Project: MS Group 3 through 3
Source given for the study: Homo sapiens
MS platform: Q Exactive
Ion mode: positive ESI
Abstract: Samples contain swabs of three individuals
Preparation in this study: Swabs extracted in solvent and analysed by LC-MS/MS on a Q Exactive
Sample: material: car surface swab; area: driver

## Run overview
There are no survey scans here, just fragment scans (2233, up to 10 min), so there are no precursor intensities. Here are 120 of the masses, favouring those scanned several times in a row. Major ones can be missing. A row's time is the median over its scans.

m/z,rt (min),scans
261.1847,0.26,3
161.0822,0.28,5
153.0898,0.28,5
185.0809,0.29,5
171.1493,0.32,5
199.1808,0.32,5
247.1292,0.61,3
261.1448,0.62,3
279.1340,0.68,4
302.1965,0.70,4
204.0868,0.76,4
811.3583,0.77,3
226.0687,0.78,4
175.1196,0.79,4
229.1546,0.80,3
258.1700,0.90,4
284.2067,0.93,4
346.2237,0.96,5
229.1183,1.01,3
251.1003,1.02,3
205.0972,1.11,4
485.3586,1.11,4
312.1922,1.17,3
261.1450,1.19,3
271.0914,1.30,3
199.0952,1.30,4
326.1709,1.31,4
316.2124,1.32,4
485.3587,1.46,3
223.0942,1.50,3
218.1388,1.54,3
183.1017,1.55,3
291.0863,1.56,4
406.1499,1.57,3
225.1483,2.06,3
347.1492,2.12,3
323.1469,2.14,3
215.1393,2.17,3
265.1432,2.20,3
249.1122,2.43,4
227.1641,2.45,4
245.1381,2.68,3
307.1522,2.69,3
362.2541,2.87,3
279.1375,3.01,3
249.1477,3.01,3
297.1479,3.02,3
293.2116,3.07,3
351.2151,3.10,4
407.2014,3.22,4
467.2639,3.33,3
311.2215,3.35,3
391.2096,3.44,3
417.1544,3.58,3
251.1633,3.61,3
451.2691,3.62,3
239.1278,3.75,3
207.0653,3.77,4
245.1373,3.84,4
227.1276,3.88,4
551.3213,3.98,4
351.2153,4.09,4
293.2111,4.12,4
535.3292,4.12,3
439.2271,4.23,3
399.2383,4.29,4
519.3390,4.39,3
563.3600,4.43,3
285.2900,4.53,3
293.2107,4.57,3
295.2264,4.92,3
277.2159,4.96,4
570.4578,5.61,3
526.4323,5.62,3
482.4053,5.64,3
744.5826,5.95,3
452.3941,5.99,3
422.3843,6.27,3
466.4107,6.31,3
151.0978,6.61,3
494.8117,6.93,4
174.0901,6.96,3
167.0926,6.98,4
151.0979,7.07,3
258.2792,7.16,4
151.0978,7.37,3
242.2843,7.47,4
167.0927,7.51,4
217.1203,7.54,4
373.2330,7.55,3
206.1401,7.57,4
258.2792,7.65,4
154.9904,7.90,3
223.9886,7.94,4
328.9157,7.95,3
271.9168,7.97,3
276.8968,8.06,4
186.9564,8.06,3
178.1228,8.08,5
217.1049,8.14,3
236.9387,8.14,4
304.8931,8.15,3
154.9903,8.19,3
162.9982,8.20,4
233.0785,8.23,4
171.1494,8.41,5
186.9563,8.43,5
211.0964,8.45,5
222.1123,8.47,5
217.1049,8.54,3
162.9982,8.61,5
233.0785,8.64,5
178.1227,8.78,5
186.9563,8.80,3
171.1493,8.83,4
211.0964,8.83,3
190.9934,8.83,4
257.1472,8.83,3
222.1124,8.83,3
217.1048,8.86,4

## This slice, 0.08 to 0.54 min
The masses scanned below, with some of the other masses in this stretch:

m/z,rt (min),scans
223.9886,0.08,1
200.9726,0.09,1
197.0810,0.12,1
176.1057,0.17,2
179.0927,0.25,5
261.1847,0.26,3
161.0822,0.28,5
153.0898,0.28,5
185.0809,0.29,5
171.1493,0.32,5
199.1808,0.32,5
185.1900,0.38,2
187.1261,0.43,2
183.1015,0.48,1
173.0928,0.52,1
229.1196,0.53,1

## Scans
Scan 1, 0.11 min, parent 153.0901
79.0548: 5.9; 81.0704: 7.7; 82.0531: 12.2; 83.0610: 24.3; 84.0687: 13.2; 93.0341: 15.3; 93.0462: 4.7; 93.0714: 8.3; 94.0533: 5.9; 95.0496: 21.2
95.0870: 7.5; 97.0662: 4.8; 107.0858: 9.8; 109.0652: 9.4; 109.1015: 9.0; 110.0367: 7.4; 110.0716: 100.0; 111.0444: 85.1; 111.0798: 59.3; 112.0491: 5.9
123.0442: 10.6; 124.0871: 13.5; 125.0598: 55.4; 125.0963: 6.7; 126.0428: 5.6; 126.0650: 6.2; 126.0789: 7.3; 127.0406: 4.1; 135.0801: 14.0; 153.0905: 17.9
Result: Precursor loses H2O to 135.0801, C2H4 to 125.0598, C2H2O to 111.0798, C3H6 to 111.0444. By mass alone: 125.0598 C7H9O2+, 124.0871 C6H10N3+, 123.0442 C7H7O2+, 111.0444 C6H7O2+, 109.1015 C8H13+, 109.0652 C7H9O+, 107.0858 C8H11+, 95.0496 C6H7O+, 93.0341 C6H5O+, 83.0610 C4H7N2+, 81.0704 C6H9+, 79.0548 C6H7+.

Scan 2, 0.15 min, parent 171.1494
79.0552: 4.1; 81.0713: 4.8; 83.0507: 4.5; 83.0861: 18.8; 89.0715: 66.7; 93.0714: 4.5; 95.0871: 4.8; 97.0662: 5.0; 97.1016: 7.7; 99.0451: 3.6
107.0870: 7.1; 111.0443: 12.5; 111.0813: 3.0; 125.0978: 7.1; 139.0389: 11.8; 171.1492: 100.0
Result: Ion C9H19N2O+, likely [M+H]+ of C9H18N2O; structure open. (p = 0.90).
Fragment ions:
- 79.0552 C6H7+
- 83.0861 C6H11+ (C3H8N2O lost)
- 89.0715 C3H9N2O+ (C6H10 lost)
- 97.1016 C7H13+ (C2H6N2O lost)
- 111.0813 C7H11O+ (C2H8N2 lost)
- 171.1492 precursor
Candidates for C9H18N2O [M+H]+, with the chance of each:
- 3-Cyclohexyl-1,1-dimethylurea, CN(C)C(=O)NC1CCCCC1, p=0.25
- 1-Cyclohexyl-3-ethylurea, CCNC(=O)NC1CCCCC1, p=0.05
- something else, p=0.70

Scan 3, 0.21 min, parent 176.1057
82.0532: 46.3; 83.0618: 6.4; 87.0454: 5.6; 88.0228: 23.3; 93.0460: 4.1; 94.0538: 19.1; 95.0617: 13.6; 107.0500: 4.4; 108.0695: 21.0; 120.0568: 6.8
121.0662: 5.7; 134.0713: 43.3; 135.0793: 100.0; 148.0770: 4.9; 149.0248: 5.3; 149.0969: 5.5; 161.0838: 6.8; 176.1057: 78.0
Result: By mass alone: 134.0713 C7H8N3+.

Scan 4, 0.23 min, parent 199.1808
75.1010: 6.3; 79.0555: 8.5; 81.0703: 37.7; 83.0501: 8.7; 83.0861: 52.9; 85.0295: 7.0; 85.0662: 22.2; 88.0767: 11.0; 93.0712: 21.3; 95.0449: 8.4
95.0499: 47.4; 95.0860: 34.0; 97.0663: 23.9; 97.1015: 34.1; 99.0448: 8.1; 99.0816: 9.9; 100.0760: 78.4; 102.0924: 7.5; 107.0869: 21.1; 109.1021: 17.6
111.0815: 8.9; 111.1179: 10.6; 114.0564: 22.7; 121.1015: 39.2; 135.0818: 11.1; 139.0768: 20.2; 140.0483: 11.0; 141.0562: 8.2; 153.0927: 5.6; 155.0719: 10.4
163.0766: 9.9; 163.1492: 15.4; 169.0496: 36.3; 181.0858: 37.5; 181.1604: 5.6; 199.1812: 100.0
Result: Best ion formula, uncertain: C11H23N2O+. The call may need more than this one scan. (p = 0.84).
Fragment ions:
- 81.0703 C6H9+
- 83.0501 C5H7O+
- 83.0861 C6H11+
- 88.0767 C4H10NO+
- 95.0499 C6H7O+
- 95.0860 C7H11+
- 97.1015 C7H13+
- 100.0760 C5H10NO+ (C6H13N lost)
- 109.1021 C8H13+ (C3H10N2O lost)
- 111.0815 C7H11O+ (C4H12N2 lost)
- 111.1179 C8H15+ (C3H8N2O lost)
- 121.1015 C9H13+
- 199.1812 precursor

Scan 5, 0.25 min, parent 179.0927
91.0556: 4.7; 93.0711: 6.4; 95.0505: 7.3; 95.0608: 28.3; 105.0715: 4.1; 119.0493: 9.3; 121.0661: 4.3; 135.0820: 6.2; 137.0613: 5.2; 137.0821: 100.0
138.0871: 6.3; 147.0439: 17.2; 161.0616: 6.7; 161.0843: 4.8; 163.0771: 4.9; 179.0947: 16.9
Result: Best ion formula, uncertain: C8H11N4O+. A better scan would help confirm this. (p = 0.78).
Fragment ions:
- 95.0608 C5H7N2+ (C3H4N2O lost)
- 137.0821 C6H9N4+ (C2H2O lost)
- 179.0947 precursor

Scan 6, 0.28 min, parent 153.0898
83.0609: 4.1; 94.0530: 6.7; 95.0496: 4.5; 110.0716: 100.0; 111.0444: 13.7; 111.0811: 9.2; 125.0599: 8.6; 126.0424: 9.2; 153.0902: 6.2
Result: Ion C9H13O2+, likely [M+H]+ of C9H12O2; structure open.

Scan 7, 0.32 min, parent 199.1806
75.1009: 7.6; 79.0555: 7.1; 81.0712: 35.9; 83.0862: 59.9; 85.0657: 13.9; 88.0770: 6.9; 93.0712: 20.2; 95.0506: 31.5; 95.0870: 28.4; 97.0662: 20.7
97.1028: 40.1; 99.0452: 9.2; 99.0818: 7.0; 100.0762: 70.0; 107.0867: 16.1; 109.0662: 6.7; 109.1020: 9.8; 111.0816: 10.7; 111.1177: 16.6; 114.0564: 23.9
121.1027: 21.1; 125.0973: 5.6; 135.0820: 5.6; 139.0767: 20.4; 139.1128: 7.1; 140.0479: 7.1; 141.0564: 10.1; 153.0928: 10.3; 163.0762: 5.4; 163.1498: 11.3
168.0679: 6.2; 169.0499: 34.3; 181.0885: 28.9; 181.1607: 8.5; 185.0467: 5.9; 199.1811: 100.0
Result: Best ion formula, uncertain: C11H23N2O+. The call may need more than this one scan.

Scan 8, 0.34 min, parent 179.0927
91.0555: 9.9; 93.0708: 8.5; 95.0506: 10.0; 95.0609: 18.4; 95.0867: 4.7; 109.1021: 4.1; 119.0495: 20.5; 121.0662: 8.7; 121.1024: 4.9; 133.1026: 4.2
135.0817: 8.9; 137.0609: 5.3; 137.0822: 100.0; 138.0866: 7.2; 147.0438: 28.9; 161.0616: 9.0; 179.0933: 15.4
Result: Ion C8H11N4O+, likely [M+H]+ of C8H10N4O; structure open. A better scan would help confirm this. (p = 0.85).
Fragment ions:
- 95.0609 C5H7N2+ (C3H4N2O lost)
- 137.0822 C6H9N4+ (C2H2O lost)
- 147.0438 C7H5N3O+•
- 179.0933 precursor

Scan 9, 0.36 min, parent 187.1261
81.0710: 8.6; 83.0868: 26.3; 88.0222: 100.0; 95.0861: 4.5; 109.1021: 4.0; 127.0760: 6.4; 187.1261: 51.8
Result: [M+H]+ of C9H18N2S; best candidate, uncertain: 3-cyclohexyl-1,1-dimethylthiourea, CN(C)C(=S)NC1CCCCC1. (p = 0.65).
Fragment ions:
- 88.0222 C3H6NS+ (C6H13N lost)
- 95.0861 C7H11+ (C2H8N2S lost)
- 109.1021 C8H13+ (CH6N2S lost)
- 187.1261 precursor
Candidates for C9H18N2S [M+H]+, with the chance of each:
- 3-cyclohexyl-1,1-dimethylthiourea, CN(C)C(=S)NC1CCCCC1, p=0.65
- something else, p=0.35

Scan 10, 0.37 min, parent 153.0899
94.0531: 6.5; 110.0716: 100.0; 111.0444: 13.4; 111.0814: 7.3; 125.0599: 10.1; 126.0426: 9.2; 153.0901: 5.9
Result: Ion C9H13O2+, likely [M+H]+ of C9H12O2; structure open.

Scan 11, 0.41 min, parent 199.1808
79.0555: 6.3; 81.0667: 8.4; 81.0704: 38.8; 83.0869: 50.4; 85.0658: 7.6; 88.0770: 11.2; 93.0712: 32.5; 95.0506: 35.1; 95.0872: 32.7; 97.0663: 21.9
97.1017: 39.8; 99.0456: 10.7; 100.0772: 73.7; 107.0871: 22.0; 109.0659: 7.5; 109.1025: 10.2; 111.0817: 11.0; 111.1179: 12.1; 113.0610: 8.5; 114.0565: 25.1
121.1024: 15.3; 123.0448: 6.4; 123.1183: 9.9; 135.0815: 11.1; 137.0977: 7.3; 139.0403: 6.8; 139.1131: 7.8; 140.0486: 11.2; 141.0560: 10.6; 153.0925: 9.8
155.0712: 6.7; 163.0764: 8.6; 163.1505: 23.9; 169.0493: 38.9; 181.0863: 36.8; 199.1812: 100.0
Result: Best ion formula, uncertain: C11H23N2O+. The call may need more than this one scan.

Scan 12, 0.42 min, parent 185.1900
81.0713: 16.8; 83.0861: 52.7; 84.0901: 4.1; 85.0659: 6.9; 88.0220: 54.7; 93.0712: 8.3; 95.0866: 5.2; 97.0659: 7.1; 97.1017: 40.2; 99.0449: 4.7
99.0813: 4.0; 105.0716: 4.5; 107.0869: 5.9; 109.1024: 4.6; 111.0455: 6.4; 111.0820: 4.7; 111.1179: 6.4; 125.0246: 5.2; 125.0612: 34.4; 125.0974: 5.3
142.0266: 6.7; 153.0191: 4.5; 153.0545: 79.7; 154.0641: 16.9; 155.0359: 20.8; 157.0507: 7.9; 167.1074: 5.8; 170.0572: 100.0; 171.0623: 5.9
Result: Ion C12H25O+, likely [M+H]+ of C12H24O; structure open. Some main peaks are unassigned, so the spectrum may be mixed.

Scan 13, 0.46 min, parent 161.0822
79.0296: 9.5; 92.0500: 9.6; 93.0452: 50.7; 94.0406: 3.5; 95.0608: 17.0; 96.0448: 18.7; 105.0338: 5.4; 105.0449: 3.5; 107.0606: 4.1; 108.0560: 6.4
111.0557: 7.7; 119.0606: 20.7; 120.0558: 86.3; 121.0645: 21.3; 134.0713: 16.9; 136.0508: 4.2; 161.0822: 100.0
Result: The ion is C8H9N4+. (p = 0.97).
Fragment ions:
- 79.0296 C4H3N2+ (C4H6N2 lost)
- 92.0500 C6H6N+ (C2H3N3 lost)
- 93.0452 C5H5N2+ (C3H4N2 lost)
- 94.0406 C4H4N3+ (C4H5N lost)
- 95.0608 C5H7N2+ (C3H2N2 lost)
- 105.0449 C6H5N2+ (C2H4N2 lost)
- 107.0606 C6H7N2+ (C2H2N2 lost)
- 108.0560 C5H6N3+ (C3H3N lost)
- 119.0606 C7H7N2+ (CH2N2 lost)
- 120.0558 C6H6N3+ (C2H3N lost)
- 121.0645 C6H7N3+•
- 134.0713 C7H8N3+ (HCN lost)
- 161.0822 precursor

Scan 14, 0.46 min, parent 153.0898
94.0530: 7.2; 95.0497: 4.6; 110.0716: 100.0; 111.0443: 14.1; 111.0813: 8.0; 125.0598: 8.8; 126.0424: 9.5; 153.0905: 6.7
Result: Ion C9H13O2+, likely [M+H]+ of C9H12O2; structure open.

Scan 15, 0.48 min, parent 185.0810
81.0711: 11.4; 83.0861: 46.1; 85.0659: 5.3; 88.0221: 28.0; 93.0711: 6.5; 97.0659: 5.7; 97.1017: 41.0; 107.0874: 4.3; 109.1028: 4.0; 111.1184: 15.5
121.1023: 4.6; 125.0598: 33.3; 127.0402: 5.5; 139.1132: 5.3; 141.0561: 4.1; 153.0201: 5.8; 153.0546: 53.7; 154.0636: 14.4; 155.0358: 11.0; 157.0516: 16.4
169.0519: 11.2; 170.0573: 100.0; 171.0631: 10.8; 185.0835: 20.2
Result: Ion C9H13O4+, likely [M+H]+ of C9H12O4; structure open. (p = 0.97). Class: Phenols.
Fragment ions:
- 83.0861 C6H11+
- 97.1017 C7H13+ (C2O4 lost)
- 125.0598 C7H9O2+ (C2H4O2 lost)
- 153.0546 C8H9O3+ (CH4O lost)
- 170.0573 C8H10O4+•

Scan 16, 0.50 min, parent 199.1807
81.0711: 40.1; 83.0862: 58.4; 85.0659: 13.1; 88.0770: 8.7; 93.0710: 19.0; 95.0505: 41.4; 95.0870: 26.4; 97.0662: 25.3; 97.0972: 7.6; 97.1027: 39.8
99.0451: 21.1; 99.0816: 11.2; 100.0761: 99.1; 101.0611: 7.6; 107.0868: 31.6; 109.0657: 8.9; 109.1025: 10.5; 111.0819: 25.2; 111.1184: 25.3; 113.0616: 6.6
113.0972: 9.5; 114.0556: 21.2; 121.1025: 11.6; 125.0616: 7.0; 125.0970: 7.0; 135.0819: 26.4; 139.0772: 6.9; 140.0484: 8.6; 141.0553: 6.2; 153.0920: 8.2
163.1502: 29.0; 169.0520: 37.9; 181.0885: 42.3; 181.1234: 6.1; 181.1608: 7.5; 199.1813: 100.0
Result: Best ion formula, uncertain: C11H23N2O+. The call may need more than this one scan.

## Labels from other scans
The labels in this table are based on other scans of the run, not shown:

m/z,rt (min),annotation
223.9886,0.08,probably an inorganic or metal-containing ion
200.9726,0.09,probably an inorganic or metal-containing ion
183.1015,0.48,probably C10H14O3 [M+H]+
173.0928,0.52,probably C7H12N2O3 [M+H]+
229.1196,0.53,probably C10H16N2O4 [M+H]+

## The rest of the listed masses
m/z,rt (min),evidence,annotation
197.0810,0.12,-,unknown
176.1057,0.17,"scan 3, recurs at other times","unknown (perhaps background, or a peak's tail)"
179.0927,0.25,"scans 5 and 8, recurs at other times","probably C8H10N4O [M+H]+ (perhaps background, or a peak's tail)"
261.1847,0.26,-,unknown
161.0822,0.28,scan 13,C8H9N4+
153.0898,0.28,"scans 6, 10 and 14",probably C9H12O2 [M+H]+
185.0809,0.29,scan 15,probably C9H12O4 [M+H]+
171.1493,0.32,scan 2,probably C9H18N2O [M+H]+
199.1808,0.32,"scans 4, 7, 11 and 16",tentatively C11H23N2O+
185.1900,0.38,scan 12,probably C12H24O [M+H]+ (the spectrum may be mixed)
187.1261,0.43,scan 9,"tentatively 3-cyclohexyl-1,1-dimethylthiourea, C9H18N2S [M+H]+"